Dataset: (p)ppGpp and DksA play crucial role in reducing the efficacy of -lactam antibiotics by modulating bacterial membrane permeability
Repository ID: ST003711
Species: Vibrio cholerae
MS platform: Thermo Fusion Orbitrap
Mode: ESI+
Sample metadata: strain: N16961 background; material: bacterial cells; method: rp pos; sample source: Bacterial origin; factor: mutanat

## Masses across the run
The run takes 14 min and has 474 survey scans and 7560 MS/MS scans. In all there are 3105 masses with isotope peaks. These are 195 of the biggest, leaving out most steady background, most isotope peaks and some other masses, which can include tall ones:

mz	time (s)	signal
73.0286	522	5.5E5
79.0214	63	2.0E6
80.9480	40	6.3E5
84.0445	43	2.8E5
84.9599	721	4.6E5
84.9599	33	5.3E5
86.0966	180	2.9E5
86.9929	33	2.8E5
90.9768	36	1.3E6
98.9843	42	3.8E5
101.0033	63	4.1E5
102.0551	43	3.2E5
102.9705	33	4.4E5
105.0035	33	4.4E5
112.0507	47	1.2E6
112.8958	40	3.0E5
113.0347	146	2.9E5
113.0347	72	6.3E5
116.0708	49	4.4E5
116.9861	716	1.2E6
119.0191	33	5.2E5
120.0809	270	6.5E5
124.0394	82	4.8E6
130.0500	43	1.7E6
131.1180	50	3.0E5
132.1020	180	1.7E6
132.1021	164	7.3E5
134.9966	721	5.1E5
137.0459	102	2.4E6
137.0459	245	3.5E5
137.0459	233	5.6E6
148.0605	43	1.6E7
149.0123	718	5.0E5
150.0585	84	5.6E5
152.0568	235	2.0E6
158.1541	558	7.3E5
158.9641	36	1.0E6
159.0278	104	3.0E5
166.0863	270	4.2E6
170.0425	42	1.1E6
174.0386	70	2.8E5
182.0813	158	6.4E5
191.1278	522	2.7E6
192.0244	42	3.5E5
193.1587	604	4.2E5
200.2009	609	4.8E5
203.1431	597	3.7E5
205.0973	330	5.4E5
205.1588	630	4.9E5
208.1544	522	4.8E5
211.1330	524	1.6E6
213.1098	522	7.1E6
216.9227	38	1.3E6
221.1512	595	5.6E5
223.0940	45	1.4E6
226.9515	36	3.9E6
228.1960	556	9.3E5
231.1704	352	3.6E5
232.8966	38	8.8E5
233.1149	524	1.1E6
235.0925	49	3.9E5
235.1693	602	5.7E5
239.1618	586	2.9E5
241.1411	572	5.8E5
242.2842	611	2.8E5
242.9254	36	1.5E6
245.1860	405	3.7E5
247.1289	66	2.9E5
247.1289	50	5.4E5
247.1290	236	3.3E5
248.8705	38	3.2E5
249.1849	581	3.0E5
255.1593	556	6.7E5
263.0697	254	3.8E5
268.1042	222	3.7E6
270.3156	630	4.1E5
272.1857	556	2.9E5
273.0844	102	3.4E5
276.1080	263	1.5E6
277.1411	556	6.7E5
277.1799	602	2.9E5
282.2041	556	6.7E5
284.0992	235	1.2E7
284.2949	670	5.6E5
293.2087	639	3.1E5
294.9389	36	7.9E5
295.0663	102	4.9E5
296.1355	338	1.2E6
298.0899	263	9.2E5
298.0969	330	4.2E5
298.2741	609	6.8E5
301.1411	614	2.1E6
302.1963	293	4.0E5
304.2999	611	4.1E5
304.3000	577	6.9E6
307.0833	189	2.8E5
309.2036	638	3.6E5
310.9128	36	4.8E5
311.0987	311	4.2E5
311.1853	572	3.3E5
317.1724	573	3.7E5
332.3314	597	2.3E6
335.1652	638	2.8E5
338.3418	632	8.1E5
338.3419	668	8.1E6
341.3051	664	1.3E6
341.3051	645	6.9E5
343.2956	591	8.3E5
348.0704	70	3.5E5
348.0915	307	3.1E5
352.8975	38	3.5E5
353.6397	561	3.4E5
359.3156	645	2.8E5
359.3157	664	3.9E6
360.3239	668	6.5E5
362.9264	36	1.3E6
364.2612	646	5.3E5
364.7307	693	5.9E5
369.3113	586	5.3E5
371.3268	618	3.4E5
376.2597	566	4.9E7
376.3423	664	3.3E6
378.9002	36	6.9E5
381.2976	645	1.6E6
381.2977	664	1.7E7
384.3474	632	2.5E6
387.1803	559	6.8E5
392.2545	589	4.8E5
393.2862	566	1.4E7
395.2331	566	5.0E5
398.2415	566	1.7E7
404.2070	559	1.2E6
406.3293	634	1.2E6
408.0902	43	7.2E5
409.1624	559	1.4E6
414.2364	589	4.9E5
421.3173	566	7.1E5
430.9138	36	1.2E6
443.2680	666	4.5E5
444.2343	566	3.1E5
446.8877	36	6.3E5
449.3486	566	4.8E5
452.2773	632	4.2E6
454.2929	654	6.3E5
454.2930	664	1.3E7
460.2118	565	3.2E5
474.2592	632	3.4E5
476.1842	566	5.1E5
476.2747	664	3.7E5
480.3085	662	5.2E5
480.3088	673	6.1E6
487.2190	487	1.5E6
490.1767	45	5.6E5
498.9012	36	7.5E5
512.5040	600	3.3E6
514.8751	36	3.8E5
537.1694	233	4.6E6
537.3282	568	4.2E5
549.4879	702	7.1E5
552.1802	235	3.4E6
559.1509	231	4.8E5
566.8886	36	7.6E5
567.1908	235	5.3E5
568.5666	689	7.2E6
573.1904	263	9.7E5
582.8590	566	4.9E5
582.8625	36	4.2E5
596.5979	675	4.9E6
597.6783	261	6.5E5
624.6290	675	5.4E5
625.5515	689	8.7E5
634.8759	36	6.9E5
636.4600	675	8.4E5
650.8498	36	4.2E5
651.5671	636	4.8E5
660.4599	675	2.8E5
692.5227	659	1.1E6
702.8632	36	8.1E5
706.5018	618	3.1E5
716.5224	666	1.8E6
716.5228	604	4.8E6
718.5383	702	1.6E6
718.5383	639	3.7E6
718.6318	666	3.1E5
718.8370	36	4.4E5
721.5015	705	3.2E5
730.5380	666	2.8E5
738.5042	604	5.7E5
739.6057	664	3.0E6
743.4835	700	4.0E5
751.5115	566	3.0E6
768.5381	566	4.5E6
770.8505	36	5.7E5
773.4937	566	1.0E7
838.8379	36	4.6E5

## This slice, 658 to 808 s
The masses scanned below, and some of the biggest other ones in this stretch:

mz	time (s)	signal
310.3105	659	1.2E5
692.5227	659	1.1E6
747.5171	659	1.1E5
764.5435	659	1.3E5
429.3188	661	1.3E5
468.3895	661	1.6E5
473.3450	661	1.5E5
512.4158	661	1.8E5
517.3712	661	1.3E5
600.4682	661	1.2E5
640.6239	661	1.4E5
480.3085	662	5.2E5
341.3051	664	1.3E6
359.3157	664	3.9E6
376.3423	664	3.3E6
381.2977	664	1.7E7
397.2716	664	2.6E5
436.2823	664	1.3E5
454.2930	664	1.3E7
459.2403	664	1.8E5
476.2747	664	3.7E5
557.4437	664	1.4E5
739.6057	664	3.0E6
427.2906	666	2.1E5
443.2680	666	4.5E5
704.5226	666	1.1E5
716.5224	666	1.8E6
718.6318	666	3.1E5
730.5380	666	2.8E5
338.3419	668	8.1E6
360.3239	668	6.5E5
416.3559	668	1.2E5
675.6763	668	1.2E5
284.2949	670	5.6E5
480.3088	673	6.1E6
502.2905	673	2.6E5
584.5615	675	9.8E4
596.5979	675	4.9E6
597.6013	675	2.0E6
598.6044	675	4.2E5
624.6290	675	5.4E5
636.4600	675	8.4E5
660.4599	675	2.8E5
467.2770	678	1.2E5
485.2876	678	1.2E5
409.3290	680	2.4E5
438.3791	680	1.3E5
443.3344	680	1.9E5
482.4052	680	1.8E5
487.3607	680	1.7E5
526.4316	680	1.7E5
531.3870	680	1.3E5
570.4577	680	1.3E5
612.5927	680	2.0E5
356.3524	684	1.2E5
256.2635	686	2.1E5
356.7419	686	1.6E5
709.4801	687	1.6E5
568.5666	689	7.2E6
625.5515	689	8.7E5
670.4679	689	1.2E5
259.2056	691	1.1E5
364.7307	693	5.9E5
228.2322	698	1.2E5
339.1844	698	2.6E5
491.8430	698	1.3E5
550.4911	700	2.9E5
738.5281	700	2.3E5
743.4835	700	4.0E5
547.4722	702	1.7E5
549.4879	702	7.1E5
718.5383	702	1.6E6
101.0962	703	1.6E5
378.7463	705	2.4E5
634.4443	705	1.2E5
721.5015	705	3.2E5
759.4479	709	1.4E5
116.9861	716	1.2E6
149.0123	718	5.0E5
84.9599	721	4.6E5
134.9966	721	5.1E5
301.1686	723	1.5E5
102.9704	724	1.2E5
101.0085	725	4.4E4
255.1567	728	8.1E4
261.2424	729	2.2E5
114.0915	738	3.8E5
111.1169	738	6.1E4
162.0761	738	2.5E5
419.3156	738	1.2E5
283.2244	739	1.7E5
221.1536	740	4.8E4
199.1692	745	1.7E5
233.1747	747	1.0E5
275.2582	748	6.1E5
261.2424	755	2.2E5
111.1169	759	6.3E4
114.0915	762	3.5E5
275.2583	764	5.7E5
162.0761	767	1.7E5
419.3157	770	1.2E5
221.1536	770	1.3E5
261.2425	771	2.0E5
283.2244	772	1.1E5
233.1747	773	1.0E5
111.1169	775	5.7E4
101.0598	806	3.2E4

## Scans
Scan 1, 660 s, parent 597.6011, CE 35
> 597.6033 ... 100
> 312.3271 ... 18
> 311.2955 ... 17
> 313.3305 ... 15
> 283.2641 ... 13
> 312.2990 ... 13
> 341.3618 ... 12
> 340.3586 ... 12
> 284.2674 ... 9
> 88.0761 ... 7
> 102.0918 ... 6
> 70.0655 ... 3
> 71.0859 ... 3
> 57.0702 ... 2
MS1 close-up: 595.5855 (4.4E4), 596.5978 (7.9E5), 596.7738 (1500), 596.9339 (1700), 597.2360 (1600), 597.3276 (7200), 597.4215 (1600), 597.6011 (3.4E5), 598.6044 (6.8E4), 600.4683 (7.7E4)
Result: Ion formula C38H78NO3+; adduct and structure open. The selected precursor is its M+1 isotope peak.

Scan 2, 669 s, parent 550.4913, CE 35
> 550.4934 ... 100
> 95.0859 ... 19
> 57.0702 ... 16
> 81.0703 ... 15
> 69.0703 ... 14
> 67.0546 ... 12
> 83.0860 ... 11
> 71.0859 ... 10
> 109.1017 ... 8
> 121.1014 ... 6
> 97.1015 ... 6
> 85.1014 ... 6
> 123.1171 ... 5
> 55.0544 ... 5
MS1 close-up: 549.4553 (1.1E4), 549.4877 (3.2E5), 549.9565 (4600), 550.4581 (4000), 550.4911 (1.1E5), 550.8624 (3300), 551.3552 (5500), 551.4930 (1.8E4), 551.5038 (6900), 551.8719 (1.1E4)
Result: Tentative composition C35H65O4+.

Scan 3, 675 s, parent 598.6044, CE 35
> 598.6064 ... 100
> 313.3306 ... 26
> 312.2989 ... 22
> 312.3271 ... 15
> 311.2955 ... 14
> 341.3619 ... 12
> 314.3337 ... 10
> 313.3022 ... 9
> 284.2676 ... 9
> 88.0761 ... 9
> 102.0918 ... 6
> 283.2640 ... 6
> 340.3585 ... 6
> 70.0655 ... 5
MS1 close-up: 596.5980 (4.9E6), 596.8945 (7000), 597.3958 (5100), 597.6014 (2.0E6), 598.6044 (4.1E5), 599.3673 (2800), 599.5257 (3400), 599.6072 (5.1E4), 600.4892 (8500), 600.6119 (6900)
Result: Tentative composition C38H78NO3+. The selected precursor is its M+2 isotope peak.

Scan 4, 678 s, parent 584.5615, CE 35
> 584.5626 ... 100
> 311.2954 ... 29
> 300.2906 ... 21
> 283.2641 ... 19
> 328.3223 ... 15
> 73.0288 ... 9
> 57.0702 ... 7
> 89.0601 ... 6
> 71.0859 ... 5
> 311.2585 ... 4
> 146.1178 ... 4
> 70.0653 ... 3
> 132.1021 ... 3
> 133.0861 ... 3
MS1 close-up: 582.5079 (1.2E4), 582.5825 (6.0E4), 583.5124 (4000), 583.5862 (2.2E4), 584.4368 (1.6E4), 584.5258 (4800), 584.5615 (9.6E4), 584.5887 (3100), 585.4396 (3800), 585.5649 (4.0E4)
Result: Tentative composition C36H74NO4+.
Fragment ions: 584.5626: precursor; 328.3223: C20H42NO2+; 311.2954: C20H39O2+; 311.2585: C19H35O3+; 300.2906: C18H38NO2+; 283.2641: C18H35O2+; 73.0288: C3H5O2+; 71.0859: C5H11+; 57.0702: C4H9+

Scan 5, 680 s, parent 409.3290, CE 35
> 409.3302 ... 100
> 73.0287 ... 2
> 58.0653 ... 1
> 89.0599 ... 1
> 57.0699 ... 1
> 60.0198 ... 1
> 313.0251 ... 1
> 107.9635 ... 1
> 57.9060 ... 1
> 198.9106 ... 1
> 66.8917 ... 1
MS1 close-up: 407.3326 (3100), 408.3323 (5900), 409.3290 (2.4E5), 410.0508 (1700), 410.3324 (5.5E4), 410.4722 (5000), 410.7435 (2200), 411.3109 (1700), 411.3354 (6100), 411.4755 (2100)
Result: Ion formula C23H46NaO4+; adduct and structure open. Another ion of the same compound would help confirm this.

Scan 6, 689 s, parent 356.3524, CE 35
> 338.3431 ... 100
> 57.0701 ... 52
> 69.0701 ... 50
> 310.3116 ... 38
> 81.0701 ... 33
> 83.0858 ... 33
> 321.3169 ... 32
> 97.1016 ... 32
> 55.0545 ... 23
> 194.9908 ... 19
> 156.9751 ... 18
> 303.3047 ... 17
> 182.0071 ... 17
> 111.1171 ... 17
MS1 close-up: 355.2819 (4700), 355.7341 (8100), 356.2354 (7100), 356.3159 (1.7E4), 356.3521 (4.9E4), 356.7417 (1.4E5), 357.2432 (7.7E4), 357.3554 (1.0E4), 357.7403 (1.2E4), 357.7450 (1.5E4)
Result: C22H46NO2+; most likely C22H45NO2 as [M+H]+. No structure assigned. Likely class: Fatty Acyls. The spectrum may be mixed.
Fragment ions: 338.3431: C22H44NO+ loss of H2O; 321.3169: C22H41O+ loss of H2O + NH3; 310.3116: C20H40NO+ loss of C2H6O; 111.1171: C8H15+; 97.1016: C7H13+; 83.0858: C6H11+; 81.0701: C6H9+; 69.0701: C5H9+; 57.0701: C4H9+; 55.0545: C4H7+

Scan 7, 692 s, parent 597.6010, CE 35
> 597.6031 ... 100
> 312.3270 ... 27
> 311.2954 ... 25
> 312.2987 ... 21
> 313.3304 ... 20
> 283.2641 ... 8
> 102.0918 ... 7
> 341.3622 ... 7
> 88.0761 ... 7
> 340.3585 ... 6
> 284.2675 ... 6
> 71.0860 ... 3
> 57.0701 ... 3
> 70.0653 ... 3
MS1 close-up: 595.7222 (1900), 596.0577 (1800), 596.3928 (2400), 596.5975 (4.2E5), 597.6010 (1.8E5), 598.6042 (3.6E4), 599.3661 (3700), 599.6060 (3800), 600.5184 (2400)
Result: Ion formula C38H78NO3+; adduct and structure open. The selected precursor is its M+1 isotope peak.

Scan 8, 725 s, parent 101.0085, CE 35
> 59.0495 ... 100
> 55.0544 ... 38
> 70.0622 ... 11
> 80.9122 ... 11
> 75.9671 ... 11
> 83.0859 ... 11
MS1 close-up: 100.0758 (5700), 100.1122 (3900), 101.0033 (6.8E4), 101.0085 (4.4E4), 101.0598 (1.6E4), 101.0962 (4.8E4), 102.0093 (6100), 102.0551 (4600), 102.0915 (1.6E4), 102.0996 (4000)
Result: No annotation. The spectrum may be mixed.

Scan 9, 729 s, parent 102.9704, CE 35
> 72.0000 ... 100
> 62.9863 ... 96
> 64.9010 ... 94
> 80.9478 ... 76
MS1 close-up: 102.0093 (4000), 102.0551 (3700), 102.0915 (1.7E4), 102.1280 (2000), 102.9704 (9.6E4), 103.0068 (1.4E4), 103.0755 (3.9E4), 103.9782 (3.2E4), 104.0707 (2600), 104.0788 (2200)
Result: Likely inorganic or metal-containing ion.

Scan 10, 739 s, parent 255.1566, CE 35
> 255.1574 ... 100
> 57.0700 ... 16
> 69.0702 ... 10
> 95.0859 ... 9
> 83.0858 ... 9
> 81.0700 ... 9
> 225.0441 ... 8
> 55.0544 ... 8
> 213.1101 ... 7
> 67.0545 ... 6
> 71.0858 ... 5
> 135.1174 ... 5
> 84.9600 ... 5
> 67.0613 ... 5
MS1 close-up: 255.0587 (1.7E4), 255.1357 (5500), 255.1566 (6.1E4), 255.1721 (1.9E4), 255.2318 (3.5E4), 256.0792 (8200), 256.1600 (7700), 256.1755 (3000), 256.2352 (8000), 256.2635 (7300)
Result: Ion formula C12H24NaO4+; adduct and structure open. Another ion of the same compound would help confirm this.
Fragment ions: 255.1574: precursor; 213.1101: C9H18NaO4+ loss of C3H6; 135.1174: C10H15+; 95.0859: C7H11+; 83.0858: C6H11+; 81.0700: C6H9+; 71.0858: C5H11+; 69.0702: C5H9+; 67.0545: C5H7+; 57.0700: C4H9+; 55.0544: C4H7+

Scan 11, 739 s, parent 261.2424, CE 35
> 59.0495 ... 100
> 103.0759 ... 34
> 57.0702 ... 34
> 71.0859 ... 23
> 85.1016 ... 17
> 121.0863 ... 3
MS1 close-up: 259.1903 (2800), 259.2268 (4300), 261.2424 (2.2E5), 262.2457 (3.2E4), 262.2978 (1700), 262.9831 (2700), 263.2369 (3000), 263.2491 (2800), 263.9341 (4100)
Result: C15H33O3+; most likely C15H32O3 as [M+H]+. No structure assigned. Likely class: Organooxygen compounds.
Structure candidates for C15H32O3 [M+H]+, most likely first: 0.45 1-[2-(2-methoxyethoxy)ethoxy]decane, CCCCCCCCCCOCCOCCOC; 0.55 other
Fragment ions: 103.0759: C5H11O2+; 85.1016: C6H13+; 71.0859: C5H11+; 59.0495: C3H7O+; 57.0702: C4H9+

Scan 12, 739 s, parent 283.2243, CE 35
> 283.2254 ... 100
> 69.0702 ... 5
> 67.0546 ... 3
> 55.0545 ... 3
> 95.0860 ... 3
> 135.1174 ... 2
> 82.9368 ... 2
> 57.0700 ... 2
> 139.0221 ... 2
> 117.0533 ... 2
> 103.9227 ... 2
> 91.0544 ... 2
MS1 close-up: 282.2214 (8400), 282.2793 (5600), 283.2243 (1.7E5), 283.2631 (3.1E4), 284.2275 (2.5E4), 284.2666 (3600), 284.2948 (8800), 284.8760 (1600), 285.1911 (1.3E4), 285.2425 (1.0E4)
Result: C15H32NaO3+; most likely C15H32O3 as [M+Na]+. No structure assigned. Another ion of the same compound would help confirm this.
Fragment ions: 283.2254: precursor; 135.1174: C10H15+; 95.0860: C7H11+; 69.0702: C5H9+; 67.0546: C5H7+; 57.0700: C4H9+; 55.0545: C4H7+

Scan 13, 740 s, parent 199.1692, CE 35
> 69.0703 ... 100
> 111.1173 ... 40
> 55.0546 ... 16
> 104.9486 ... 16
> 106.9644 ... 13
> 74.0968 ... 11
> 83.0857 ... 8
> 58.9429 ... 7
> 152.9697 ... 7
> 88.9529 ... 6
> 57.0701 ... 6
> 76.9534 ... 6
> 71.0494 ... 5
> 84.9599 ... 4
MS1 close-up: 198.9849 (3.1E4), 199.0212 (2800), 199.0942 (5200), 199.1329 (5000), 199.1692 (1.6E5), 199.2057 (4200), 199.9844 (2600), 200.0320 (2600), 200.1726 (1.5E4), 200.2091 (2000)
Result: Ion formula C12H23O2+; adduct and structure open.
Fragment ions: 111.1173: C8H15+ loss of C4H8O2; 83.0857: C6H11+; 71.0494: C4H7O+; 69.0703: C5H9+; 57.0701: C4H9+; 55.0546: C4H7+

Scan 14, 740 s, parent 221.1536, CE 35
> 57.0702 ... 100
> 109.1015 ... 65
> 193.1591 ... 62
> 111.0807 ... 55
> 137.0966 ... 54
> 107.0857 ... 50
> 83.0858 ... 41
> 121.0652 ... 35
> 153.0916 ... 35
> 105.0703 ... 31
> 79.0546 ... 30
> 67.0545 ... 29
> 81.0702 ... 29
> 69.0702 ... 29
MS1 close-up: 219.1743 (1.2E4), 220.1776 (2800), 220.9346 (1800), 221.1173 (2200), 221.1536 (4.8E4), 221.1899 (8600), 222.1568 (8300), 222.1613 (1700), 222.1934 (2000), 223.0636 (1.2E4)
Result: Ion formula C14H21O2+; adduct and structure open.
Fragment ions: 193.1591: C13H21O+ loss of CO; 153.0916: C9H13O2+ loss of C5H8; 137.0966: C9H13O+ loss of C5H8O; 121.0652: C8H9O+; 111.0807: C7H11O+; 109.1015: C8H13+; 107.0857: C8H11+; 105.0703: C8H9+; 83.0858: C6H11+; 81.0702: C6H9+; 79.0546: C6H7+; 69.0702: C5H9+; 67.0545: C5H7+; 57.0702: C4H9+

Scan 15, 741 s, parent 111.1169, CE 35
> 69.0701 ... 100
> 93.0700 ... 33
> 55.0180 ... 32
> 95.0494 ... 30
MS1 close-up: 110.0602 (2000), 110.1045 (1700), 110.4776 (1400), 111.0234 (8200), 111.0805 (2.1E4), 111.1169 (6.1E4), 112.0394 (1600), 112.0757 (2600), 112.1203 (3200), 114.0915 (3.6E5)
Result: Ion formula C8H15+; adduct and structure open.
Fragment ions: 69.0701: C5H9+ loss of C3H6

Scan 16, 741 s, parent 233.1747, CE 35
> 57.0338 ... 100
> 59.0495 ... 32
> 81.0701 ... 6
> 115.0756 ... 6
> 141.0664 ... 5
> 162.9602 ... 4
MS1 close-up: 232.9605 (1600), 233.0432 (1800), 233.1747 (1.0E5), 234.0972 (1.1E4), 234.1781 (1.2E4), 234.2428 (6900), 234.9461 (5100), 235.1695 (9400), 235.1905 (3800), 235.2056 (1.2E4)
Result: Ion formula C12H25O4+; adduct and structure open.
Structure candidates, most likely first: 0.05 C=CCOCC(C)OCC(C)OCC(C)O as [M+H]+; 0.05 Tetrapropylene glycol, CC(O)COC(C)COC(C)COC(C)CO as [M+H-H2O]+; 0.90 other
Fragment ions: 115.0756: C6H11O2+; 81.0701: C6H9+; 59.0495: C3H7O+; 57.0338: C3H5O+

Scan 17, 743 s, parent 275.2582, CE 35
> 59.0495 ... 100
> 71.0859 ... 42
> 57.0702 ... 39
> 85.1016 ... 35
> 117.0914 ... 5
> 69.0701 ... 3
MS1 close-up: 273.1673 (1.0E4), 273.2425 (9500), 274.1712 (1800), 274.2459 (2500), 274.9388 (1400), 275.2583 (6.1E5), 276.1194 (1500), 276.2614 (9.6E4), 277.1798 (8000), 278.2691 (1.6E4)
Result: C16H35O3+; most likely C16H34O3 as [M+H]+. No structure assigned.
Structure candidates for C16H34O3 [M+H]+, most likely first: 0.11 1-(1-decoxypropan-2-yloxy)propan-2-ol, CCCCCCCCCCOCC(C)OCC(C)O; 0.08 CC(C)CCCC(C)CCOCC(C)OCC(C)O (in silico); 0.81 other
Fragment ions: 117.0914: C6H13O2+; 85.1016: C6H13+; 71.0859: C5H11+; 59.0495: C3H7O+; 57.0702: C4H9+

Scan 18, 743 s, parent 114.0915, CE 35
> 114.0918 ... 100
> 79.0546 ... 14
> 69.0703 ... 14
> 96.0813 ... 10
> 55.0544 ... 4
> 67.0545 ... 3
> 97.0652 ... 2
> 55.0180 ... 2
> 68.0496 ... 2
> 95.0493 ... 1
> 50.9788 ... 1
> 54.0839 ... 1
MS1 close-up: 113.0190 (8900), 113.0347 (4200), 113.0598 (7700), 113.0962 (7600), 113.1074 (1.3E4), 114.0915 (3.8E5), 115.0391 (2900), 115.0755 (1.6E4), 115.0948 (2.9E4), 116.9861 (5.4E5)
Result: Ion formula C6H12NO+; adduct and structure open.
Fragment ions: 114.0918: precursor; 97.0652: C6H9O+ loss of NH3; 96.0813: C6H10N+ loss of H2O; 79.0546: C6H7+ loss of H2O + NH3; 69.0703: C5H9+ loss of CH3NO; 68.0496: C4H6N+ loss of C2H6O; 67.0545: C5H7+ loss of CH5NO; 55.0544: C4H7+ loss of C2H5NO; 55.0180: C3H3O+ loss of C3H9N

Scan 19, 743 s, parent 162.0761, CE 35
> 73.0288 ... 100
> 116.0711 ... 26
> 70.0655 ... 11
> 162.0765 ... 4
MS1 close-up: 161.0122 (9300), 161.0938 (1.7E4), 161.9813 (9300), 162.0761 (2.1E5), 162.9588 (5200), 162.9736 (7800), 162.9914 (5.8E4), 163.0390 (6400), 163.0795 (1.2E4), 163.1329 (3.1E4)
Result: Ion formula C6H12NO4+; adduct and structure open.
Fragment ions: 162.0765: precursor; 116.0711: C5H10NO2+ loss of CH2O2; 73.0288: C3H5O2+ loss of C3H7NO2; 70.0655: C4H8N+ loss of C2H4O4

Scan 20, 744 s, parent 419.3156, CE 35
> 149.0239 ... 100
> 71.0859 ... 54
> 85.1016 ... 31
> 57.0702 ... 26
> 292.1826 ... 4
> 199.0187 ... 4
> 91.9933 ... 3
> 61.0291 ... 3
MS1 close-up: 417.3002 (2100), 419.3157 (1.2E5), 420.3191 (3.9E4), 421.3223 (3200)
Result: Level 4: C26H42O4 | [M+H]+.
Fragment ions: 149.0239: C8H5O3+; 85.1016: C6H13+; 71.0859: C5H11+; 57.0702: C4H9+

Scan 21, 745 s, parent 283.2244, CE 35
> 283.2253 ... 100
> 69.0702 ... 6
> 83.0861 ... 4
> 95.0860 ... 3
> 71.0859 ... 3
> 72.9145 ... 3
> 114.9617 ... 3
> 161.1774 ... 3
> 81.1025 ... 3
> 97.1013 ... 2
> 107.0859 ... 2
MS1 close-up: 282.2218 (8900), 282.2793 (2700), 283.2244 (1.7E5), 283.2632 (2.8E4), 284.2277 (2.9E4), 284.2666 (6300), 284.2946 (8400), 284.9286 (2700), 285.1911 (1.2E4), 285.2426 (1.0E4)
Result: C15H32NaO3+; most likely C15H32O3 as [M+Na]+. No structure assigned. Likely class: Organooxygen compounds. Another ion of the same compound would help confirm this.
Fragment ions: 283.2253: precursor; 107.0859: C8H11+; 97.1013: C7H13+; 95.0860: C7H11+; 83.0861: C6H11+; 71.0859: C5H11+; 69.0702: C5H9+

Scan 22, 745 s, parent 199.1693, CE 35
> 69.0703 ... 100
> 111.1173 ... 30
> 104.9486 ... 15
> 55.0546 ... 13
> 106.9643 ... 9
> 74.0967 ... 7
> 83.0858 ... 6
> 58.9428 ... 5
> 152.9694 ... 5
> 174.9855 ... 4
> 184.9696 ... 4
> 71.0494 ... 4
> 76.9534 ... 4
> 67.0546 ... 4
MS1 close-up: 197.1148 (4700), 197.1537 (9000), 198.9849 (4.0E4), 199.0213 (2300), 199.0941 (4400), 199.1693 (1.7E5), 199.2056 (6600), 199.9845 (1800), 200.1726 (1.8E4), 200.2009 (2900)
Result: Ion formula C12H23O2+; adduct and structure open.
Fragment ions: 111.1173: C8H15+ loss of C4H8O2; 83.0858: C6H11+; 71.0494: C4H7O+; 69.0703: C5H9+; 55.0546: C4H7+

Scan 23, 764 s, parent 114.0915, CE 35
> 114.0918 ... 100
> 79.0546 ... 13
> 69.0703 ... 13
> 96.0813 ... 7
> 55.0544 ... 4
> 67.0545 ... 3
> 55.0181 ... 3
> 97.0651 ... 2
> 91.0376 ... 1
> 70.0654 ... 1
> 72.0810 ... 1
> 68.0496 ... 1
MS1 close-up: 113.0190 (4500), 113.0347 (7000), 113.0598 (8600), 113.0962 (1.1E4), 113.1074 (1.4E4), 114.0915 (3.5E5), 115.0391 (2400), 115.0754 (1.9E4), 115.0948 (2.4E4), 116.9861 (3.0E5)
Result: Ion formula C6H12NO+; adduct and structure open.
Fragment ions: 114.0918: precursor; 97.0651: C6H9O+ loss of NH3; 96.0813: C6H10N+ loss of H2O; 79.0546: C6H7+ loss of H2O + NH3; 72.0810: C4H10N+ loss of C2H2O; 70.0654: C4H8N+ loss of C2H4O; 69.0703: C5H9+ loss of CH3NO; 68.0496: C4H6N+ loss of C2H6O; 67.0545: C5H7+ loss of CH5NO; 55.0544: C4H7+ loss of C2H5NO; 55.0181: C3H3O+ loss of C3H9N

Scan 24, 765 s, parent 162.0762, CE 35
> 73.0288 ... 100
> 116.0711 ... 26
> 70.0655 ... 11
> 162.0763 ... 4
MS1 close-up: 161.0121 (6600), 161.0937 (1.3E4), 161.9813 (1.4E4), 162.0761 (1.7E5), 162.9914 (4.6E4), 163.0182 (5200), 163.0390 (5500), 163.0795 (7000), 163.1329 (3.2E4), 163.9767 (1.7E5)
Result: Ion formula C6H12NO4+; adduct and structure open.
Fragment ions: 162.0763: precursor; 116.0711: C5H10NO2+ loss of CH2O2; 73.0288: C3H5O2+ loss of C3H7NO2; 70.0655: C4H8N+ loss of C2H4O4

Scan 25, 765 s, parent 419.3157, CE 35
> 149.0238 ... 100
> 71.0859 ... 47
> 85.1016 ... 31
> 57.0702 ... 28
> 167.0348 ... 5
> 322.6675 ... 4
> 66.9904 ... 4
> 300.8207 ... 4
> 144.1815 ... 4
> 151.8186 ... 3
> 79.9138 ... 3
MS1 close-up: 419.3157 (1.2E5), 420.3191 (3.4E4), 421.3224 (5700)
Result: Best formula C26H42O4 as [M+H]+; not identified further.
Fragment ions: 167.0348: C8H7O4+; 149.0238: C8H5O3+; 85.1016: C6H13+; 71.0859: C5H11+; 57.0702: C4H9+

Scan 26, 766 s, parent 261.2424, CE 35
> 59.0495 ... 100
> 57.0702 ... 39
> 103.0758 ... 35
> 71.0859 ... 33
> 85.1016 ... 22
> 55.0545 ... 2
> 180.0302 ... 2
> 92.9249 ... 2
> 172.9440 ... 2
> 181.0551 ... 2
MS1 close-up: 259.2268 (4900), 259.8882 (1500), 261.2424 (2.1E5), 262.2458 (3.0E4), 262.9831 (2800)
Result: C15H33O3+; most likely C15H32O3 as [M+H]+. No structure assigned. Likely class: Organooxygen compounds.
Structure candidates for C15H32O3 [M+H]+, most likely first: 0.45 1-[2-(2-methoxyethoxy)ethoxy]decane, CCCCCCCCCCOCCOCCOC; 0.55 other
Fragment ions: 103.0758: C5H11O2+; 85.1016: C6H13+; 71.0859: C5H11+; 59.0495: C3H7O+; 57.0702: C4H9+

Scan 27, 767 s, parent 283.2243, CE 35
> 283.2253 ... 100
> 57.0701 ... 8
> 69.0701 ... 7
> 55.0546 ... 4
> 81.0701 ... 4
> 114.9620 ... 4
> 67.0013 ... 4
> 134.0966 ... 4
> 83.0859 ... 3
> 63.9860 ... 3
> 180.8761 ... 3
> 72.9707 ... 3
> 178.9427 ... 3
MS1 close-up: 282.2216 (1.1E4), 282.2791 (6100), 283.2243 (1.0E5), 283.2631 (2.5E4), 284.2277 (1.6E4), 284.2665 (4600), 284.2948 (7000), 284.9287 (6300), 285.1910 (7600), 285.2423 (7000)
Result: C15H32NaO3+; most likely C15H32O3 as [M+Na]+. No structure assigned. Likely class: Organooxygen compounds. Another ion of the same compound would help confirm this.
Fragment ions: 283.2253: precursor; 83.0859: C6H11+; 81.0701: C6H9+; 69.0701: C5H9+; 57.0701: C4H9+; 55.0546: C4H7+

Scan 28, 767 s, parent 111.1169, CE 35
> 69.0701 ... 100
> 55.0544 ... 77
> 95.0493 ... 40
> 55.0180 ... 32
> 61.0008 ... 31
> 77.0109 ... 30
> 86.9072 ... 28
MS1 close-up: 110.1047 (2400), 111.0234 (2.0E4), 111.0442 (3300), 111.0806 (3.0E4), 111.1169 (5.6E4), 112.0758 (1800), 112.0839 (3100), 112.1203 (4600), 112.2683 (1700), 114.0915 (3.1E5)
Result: Ion formula C8H15+; adduct and structure open.
Fragment ions: 69.0701: C5H9+ loss of C3H6; 55.0544: C4H7+ loss of C4H8

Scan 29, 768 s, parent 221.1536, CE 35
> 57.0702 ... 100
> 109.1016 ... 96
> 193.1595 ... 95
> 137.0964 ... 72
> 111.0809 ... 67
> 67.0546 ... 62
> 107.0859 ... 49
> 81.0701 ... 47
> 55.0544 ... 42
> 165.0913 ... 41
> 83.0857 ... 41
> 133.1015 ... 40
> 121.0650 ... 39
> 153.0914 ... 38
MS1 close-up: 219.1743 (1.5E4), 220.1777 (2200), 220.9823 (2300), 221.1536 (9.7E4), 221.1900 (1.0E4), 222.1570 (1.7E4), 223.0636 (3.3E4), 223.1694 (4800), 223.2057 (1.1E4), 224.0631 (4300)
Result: Ion formula C14H21O2+; adduct and structure open.
Fragment ions: 193.1595: C13H21O+ loss of CO; 165.0913: C10H13O2+ loss of C4H8; 153.0914: C9H13O2+ loss of C5H8; 137.0964: C9H13O+ loss of C5H8O; 133.1015: C10H13+ loss of C4H8O2; 121.0650: C8H9O+; 111.0809: C7H11O+; 109.1016: C8H13+; 107.0859: C8H11+; 83.0857: C6H11+; 81.0701: C6H9+; 67.0546: C5H7+; 57.0702: C4H9+; 55.0544: C4H7+

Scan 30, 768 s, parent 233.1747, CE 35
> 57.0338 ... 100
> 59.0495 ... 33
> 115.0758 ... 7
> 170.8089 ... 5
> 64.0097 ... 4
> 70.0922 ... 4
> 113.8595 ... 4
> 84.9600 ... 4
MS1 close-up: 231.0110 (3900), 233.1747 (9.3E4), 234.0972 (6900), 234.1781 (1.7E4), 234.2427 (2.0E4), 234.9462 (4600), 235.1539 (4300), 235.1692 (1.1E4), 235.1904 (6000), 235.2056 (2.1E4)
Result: Ion formula C12H25O4+; adduct and structure open.
Structure candidates, most likely first: 0.05 C=CCOCC(C)OCC(C)OCC(C)O as [M+H]+; 0.05 Tetrapropylene glycol, CC(O)COC(C)COC(C)COC(C)CO as [M+H-H2O]+; 0.90 other
Fragment ions: 115.0758: C6H11O2+; 59.0495: C3H7O+; 57.0338: C3H5O+

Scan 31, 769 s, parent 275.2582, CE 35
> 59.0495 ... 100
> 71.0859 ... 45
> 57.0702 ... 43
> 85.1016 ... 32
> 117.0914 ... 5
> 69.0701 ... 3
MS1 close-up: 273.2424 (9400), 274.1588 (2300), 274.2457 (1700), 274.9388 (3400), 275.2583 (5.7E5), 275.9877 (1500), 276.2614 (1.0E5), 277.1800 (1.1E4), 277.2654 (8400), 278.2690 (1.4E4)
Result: C16H35O3+; most likely C16H34O3 as [M+H]+. No structure assigned.
Structure candidates for C16H34O3 [M+H]+, most likely first: 0.11 1-(1-decoxypropan-2-yloxy)propan-2-ol, CCCCCCCCCCOCC(C)OCC(C)O; 0.08 CC(C)CCCC(C)CCOCC(C)OCC(C)O (in silico); 0.81 other
Fragment ions: 117.0914: C6H13O2+; 85.1016: C6H13+; 71.0859: C5H11+; 59.0495: C3H7O+; 57.0702: C4H9+

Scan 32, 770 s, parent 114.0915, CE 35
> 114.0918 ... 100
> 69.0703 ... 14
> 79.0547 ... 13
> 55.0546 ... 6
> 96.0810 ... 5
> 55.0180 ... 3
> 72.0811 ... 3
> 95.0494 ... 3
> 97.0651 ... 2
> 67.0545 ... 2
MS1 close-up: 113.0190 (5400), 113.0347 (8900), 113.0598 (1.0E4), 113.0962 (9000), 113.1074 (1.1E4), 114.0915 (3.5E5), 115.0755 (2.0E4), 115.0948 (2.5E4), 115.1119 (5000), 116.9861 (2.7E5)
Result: Ion formula C6H12NO+; adduct and structure open.
Fragment ions: 114.0918: precursor; 97.0651: C6H9O+ loss of NH3; 96.0810: C6H10N+ loss of H2O; 79.0547: C6H7+ loss of H2O + NH3; 72.0811: C4H10N+ loss of C2H2O; 69.0703: C5H9+ loss of CH3NO; 67.0545: C5H7+ loss of CH5NO; 55.0546: C4H7+ loss of C2H5NO; 55.0180: C3H3O+ loss of C3H9N

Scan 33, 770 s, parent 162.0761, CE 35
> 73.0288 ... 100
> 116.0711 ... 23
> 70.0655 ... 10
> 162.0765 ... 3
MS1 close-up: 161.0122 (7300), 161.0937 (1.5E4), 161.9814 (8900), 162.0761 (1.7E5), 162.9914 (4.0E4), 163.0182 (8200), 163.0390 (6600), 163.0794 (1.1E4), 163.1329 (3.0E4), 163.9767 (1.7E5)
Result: Ion formula C6H12NO4+; adduct and structure open.
Fragment ions: 162.0765: precursor; 116.0711: C5H10NO2+ loss of CH2O2; 73.0288: C3H5O2+ loss of C3H7NO2; 70.0655: C4H8N+ loss of C2H4O4

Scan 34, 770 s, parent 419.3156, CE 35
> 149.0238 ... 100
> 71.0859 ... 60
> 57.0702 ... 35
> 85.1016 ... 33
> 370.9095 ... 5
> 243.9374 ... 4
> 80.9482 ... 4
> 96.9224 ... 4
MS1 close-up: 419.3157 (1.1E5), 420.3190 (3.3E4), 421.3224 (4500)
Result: Ion C26H43O4+; neutral C26H42O4, RDBE 6; structure open.
Fragment ions: 149.0238: C8H5O3+; 85.1016: C6H13+; 71.0859: C5H11+; 57.0702: C4H9+

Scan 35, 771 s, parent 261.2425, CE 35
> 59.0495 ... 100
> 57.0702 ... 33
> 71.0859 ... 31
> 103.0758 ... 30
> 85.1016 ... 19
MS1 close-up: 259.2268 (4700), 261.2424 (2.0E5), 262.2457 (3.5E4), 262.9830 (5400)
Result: C15H33O3+; most likely C15H32O3 as [M+H]+. No structure assigned.
Structure candidates for C15H32O3 [M+H]+, most likely first: 0.45 1-[2-(2-methoxyethoxy)ethoxy]decane, CCCCCCCCCCOCCOCCOC; 0.55 other
Fragment ions: 103.0758: C5H11O2+; 85.1016: C6H13+; 71.0859: C5H11+; 59.0495: C3H7O+; 57.0702: C4H9+

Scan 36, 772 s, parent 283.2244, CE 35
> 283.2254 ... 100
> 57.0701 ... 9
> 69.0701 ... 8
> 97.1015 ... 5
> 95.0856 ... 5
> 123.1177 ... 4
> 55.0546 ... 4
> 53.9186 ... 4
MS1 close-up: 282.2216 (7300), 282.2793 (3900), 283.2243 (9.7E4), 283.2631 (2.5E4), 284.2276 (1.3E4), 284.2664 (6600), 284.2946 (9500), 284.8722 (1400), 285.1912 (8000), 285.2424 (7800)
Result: C15H32NaO3+; most likely C15H32O3 as [M+Na]+. No structure assigned. Likely class: Organooxygen compounds. Another ion of the same compound would help confirm this.
Fragment ions: 283.2254: precursor; 123.1177: C9H15+; 97.1015: C7H13+; 95.0856: C7H11+; 69.0701: C5H9+; 57.0701: C4H9+; 55.0546: C4H7+

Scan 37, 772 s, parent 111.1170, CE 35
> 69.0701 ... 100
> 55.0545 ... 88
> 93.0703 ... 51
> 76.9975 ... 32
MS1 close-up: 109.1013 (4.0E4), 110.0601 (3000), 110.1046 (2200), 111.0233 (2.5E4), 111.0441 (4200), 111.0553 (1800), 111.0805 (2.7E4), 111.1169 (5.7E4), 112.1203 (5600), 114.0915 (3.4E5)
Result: Ion formula C8H15+; adduct and structure open.
Fragment ions: 69.0701: C5H9+ loss of C3H6; 55.0545: C4H7+ loss of C4H8

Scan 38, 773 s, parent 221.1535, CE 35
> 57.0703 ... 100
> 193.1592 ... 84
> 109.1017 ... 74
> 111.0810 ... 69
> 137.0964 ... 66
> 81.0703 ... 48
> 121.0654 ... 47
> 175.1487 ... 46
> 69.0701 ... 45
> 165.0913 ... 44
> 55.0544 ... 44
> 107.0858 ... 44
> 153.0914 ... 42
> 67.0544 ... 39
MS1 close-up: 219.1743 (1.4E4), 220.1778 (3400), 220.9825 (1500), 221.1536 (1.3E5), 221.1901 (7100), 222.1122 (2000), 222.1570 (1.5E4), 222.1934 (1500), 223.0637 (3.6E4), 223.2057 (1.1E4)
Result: Ion formula C14H21O2+; adduct and structure open.
Fragment ions: 193.1592: C13H21O+ loss of CO; 175.1487: C13H19+ loss of CH2O2; 165.0913: C10H13O2+ loss of C4H8; 153.0914: C9H13O2+ loss of C5H8; 137.0964: C9H13O+ loss of C5H8O; 121.0654: C8H9O+; 111.0810: C7H11O+; 109.1017: C8H13+; 107.0858: C8H11+; 81.0703: C6H9+; 69.0701: C5H9+; 67.0544: C5H7+; 57.0703: C4H9+; 55.0544: C4H7+

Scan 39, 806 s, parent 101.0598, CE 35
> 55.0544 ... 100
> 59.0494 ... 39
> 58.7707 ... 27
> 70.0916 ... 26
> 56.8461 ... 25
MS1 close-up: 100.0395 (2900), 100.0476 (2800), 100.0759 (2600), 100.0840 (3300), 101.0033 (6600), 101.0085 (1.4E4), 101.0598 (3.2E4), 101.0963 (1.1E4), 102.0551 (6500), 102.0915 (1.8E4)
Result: C5H9O2+; most likely C5H8O2 as [M+H]+. No structure assigned. The spectrum may be mixed.
Fragment ions: 59.0494: C3H7O+ loss of C2H2O; 55.0544: C4H7+ loss of CH2O2

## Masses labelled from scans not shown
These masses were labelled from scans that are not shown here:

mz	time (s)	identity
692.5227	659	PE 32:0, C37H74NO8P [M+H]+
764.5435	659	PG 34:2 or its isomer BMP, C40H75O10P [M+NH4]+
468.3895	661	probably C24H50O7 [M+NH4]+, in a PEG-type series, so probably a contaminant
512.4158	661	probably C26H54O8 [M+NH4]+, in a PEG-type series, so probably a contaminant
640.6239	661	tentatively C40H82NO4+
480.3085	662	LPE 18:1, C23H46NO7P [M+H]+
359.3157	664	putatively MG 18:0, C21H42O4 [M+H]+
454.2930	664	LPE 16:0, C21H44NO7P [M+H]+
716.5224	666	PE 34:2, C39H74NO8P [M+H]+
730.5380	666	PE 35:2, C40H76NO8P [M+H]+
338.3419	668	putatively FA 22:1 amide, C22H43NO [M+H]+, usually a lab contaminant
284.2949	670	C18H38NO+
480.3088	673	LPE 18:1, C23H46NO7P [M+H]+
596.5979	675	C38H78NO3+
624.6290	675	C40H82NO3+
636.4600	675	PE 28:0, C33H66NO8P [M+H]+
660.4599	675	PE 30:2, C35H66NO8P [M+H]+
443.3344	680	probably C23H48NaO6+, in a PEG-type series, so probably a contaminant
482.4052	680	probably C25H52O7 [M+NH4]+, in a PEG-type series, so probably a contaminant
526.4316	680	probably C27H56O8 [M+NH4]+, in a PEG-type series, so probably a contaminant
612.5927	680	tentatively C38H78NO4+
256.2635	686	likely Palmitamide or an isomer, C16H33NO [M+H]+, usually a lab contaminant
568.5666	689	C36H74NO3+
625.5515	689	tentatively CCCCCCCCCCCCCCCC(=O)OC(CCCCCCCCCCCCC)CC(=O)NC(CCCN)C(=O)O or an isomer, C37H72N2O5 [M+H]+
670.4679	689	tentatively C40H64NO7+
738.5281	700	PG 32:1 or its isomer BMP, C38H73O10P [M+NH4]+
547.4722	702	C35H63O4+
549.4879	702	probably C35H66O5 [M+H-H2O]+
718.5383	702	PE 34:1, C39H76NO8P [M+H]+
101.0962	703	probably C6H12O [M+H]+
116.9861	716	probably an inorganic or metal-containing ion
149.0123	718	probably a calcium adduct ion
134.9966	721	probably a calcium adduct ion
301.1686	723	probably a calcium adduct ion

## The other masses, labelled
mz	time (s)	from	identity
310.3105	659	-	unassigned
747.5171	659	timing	probably [M+H]+ of the molecule that gives 764.5435 (PG 34:2 or its isomer BMP)
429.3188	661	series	probably a PEG-type polymer or detergent, in a series with steps of C2H4O
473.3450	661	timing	probably [M+Na]+ of the molecule that gives 468.3895 (C24H50O7), in a PEG-type series, so probably a contaminant
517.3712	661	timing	probably [M+Na]+ of the molecule that gives 512.4158 (C26H54O8), in a PEG-type series, so probably a contaminant
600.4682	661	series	probably a PEG-type polymer or detergent, in a series with steps of C2H4O
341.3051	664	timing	probably [M+H-H2O]+ of the molecule that gives 359.3157 (putatively MG 18:0)
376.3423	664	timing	probably [M+NH4]+ of the molecule that gives 359.3157 (putatively MG 18:0)
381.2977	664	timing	probably [M+Na]+ of the molecule that gives 359.3157 (putatively MG 18:0)
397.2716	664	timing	probably [M+K]+ of the molecule that gives 359.3157 (putatively MG 18:0)
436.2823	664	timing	probably [M+H-H2O]+ of the molecule that gives 454.2930 (LPE 16:0)
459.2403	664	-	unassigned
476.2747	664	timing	probably [M+Na]+ of the molecule that gives 454.2930 (LPE 16:0)
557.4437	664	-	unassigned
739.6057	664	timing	probably [2M+Na]+ of the molecule that gives 359.3157 (putatively MG 18:0)
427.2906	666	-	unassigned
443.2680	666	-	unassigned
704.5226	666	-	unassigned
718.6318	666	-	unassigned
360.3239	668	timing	probably [M+Na]+ of the molecule that gives 338.3419 (putatively FA 22:1 amide), usually a lab contaminant
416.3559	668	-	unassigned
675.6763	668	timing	probably [2M+H]+ of the molecule that gives 338.3419 (putatively FA 22:1 amide), usually a lab contaminant
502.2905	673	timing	probably [M+Na]+ of the molecule that gives 480.3088 (LPE 18:1)
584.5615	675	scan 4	tentatively C36H74NO4+
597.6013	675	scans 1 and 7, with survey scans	probably an isotope peak of 596.5979
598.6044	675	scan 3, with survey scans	probably an isotope peak of 596.5979
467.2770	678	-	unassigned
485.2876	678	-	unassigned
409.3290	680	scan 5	probably C23H46NaO4+
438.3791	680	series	probably a PEG-type polymer or detergent, in a series with steps of C2H4O
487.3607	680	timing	probably [M+Na]+ of the molecule that gives 482.4052 (C25H52O7), in a PEG-type series, so probably a contaminant
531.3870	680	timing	probably [M+Na]+ of the molecule that gives 526.4316 (C27H56O8), in a PEG-type series, so probably a contaminant
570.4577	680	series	probably a PEG-type polymer or detergent, in a series with steps of C2H4O
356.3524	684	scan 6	probably C22H45NO2 [M+H]+ (the spectrum may be mixed)
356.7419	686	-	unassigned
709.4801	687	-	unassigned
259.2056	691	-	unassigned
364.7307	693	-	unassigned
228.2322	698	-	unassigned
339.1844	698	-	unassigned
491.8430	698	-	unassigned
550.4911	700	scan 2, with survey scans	probably an isotope peak of 549.4879
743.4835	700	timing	probably [M+Na]+ of the molecule that gives 738.5281 (PG 32:1 or its isomer BMP)
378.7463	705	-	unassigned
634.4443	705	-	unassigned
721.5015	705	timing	probably [M+H]+ of the molecule that gives 738.5281 (PG 32:1 or its isomer BMP)
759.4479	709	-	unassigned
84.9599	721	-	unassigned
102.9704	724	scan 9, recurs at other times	probably an inorganic or metal-containing ion (perhaps background, or a peak's tail)
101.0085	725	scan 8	unassigned
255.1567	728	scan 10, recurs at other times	probably C12H24NaO4+ (perhaps background, or a peak's tail)
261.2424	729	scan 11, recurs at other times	probably C15H32O3 [M+H]+ (perhaps background, or a peak's tail)
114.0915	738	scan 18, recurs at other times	C6H12NO+ (perhaps background, or a peak's tail)
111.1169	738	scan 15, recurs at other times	C8H15+ (perhaps background, or a peak's tail)
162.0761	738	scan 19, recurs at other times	C6H12NO4+ (perhaps background, or a peak's tail)
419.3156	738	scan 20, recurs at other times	probably C26H42O4 [M+H]+ (perhaps background, or a peak's tail)
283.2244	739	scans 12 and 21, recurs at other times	probably C15H32O3 [M+Na]+ (perhaps background, or a peak's tail)
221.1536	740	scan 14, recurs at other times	C14H21O2+ (perhaps background, or a peak's tail)
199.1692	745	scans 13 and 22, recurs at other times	C12H23O2+ (perhaps background, or a peak's tail)
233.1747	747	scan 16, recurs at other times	C12H25O4+ (perhaps background, or a peak's tail)
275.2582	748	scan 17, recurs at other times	probably C16H34O3 [M+H]+ (perhaps background, or a peak's tail)
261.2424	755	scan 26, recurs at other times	probably C15H32O3 [M+H]+ (perhaps background, or a peak's tail)
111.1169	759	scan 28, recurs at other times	C8H15+ (perhaps background, or a peak's tail)
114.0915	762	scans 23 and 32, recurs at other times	C6H12NO+ (perhaps background, or a peak's tail)
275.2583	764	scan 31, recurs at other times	probably C16H34O3 [M+H]+ (perhaps background, or a peak's tail)
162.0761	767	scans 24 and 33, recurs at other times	C6H12NO4+ (perhaps background, or a peak's tail)
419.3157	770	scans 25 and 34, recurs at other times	probably C26H42O4 [M+H]+ (perhaps background, or a peak's tail)
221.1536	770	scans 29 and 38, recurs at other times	C14H21O2+ (perhaps background, or a peak's tail)
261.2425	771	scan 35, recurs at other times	probably C15H32O3 [M+H]+ (perhaps background, or a peak's tail)
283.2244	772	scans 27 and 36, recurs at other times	probably C15H32O3 [M+Na]+ (perhaps background, or a peak's tail)
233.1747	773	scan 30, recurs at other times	C12H25O4+ (perhaps background, or a peak's tail)
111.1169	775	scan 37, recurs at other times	C8H15+ (perhaps background, or a peak's tail)
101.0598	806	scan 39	probably C5H8O2 [M+H]+ (the spectrum may be mixed)

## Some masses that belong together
- At 659 s, 2 masses probably come from one molecule, PG 34:2 or its isomer BMP (C40H75O10P): 764.5435 [M+NH4]+ and 747.5171 [M+H]+.
- At 661 s, 2 masses probably come from one molecule, C26H54O8, in a PEG-type series, so probably a contaminant: 512.4158 [M+NH4]+ and 517.3712 [M+Na]+.
- At 661 s, 2 masses probably come from one molecule, C24H50O7, in a PEG-type series, so probably a contaminant: 468.3895 [M+NH4]+ and 473.3450 [M+Na]+.
- At 664 s, 3 masses probably come from one molecule, LPE 16:0 (C21H44NO7P): 454.2930 [M+H]+, 476.2747 [M+Na]+ and 436.2823 [M+H-H2O]+.
- At 664 s, 6 masses probably come from one molecule, putatively MG 18:0 (C21H42O4): 359.3157 [M+H]+, 381.2977 [M+Na]+, 376.3423 [M+NH4]+, 397.2716 [M+K]+, 341.3051 [M+H-H2O]+ and 739.6057 [2M+Na]+.
- At 668 s, 3 masses probably come from one molecule, putatively FA 22:1 amide (C22H43NO), usually a lab contaminant: 338.3419 [M+H]+, 360.3239 [M+Na]+ and 675.6763 [2M+H]+.
- At 673 s, 2 masses probably come from one molecule, LPE 18:1 (C23H46NO7P): 480.3088 [M+H]+ and 502.2905 [M+Na]+.
- At 680 s, 2 masses probably come from one molecule, C25H52O7, in a PEG-type series, so probably a contaminant: 482.4052 [M+NH4]+ and 487.3607 [M+Na]+.
- At 680 s, 2 masses probably come from one molecule, C27H56O8, in a PEG-type series, so probably a contaminant: 526.4316 [M+NH4]+ and 531.3870 [M+Na]+.
- At 700 s, 3 masses probably come from one molecule, PG 32:1 or its isomer BMP (C38H73O10P): 738.5281 [M+NH4]+, 721.5015 [M+H]+ and 743.4835 [M+Na]+.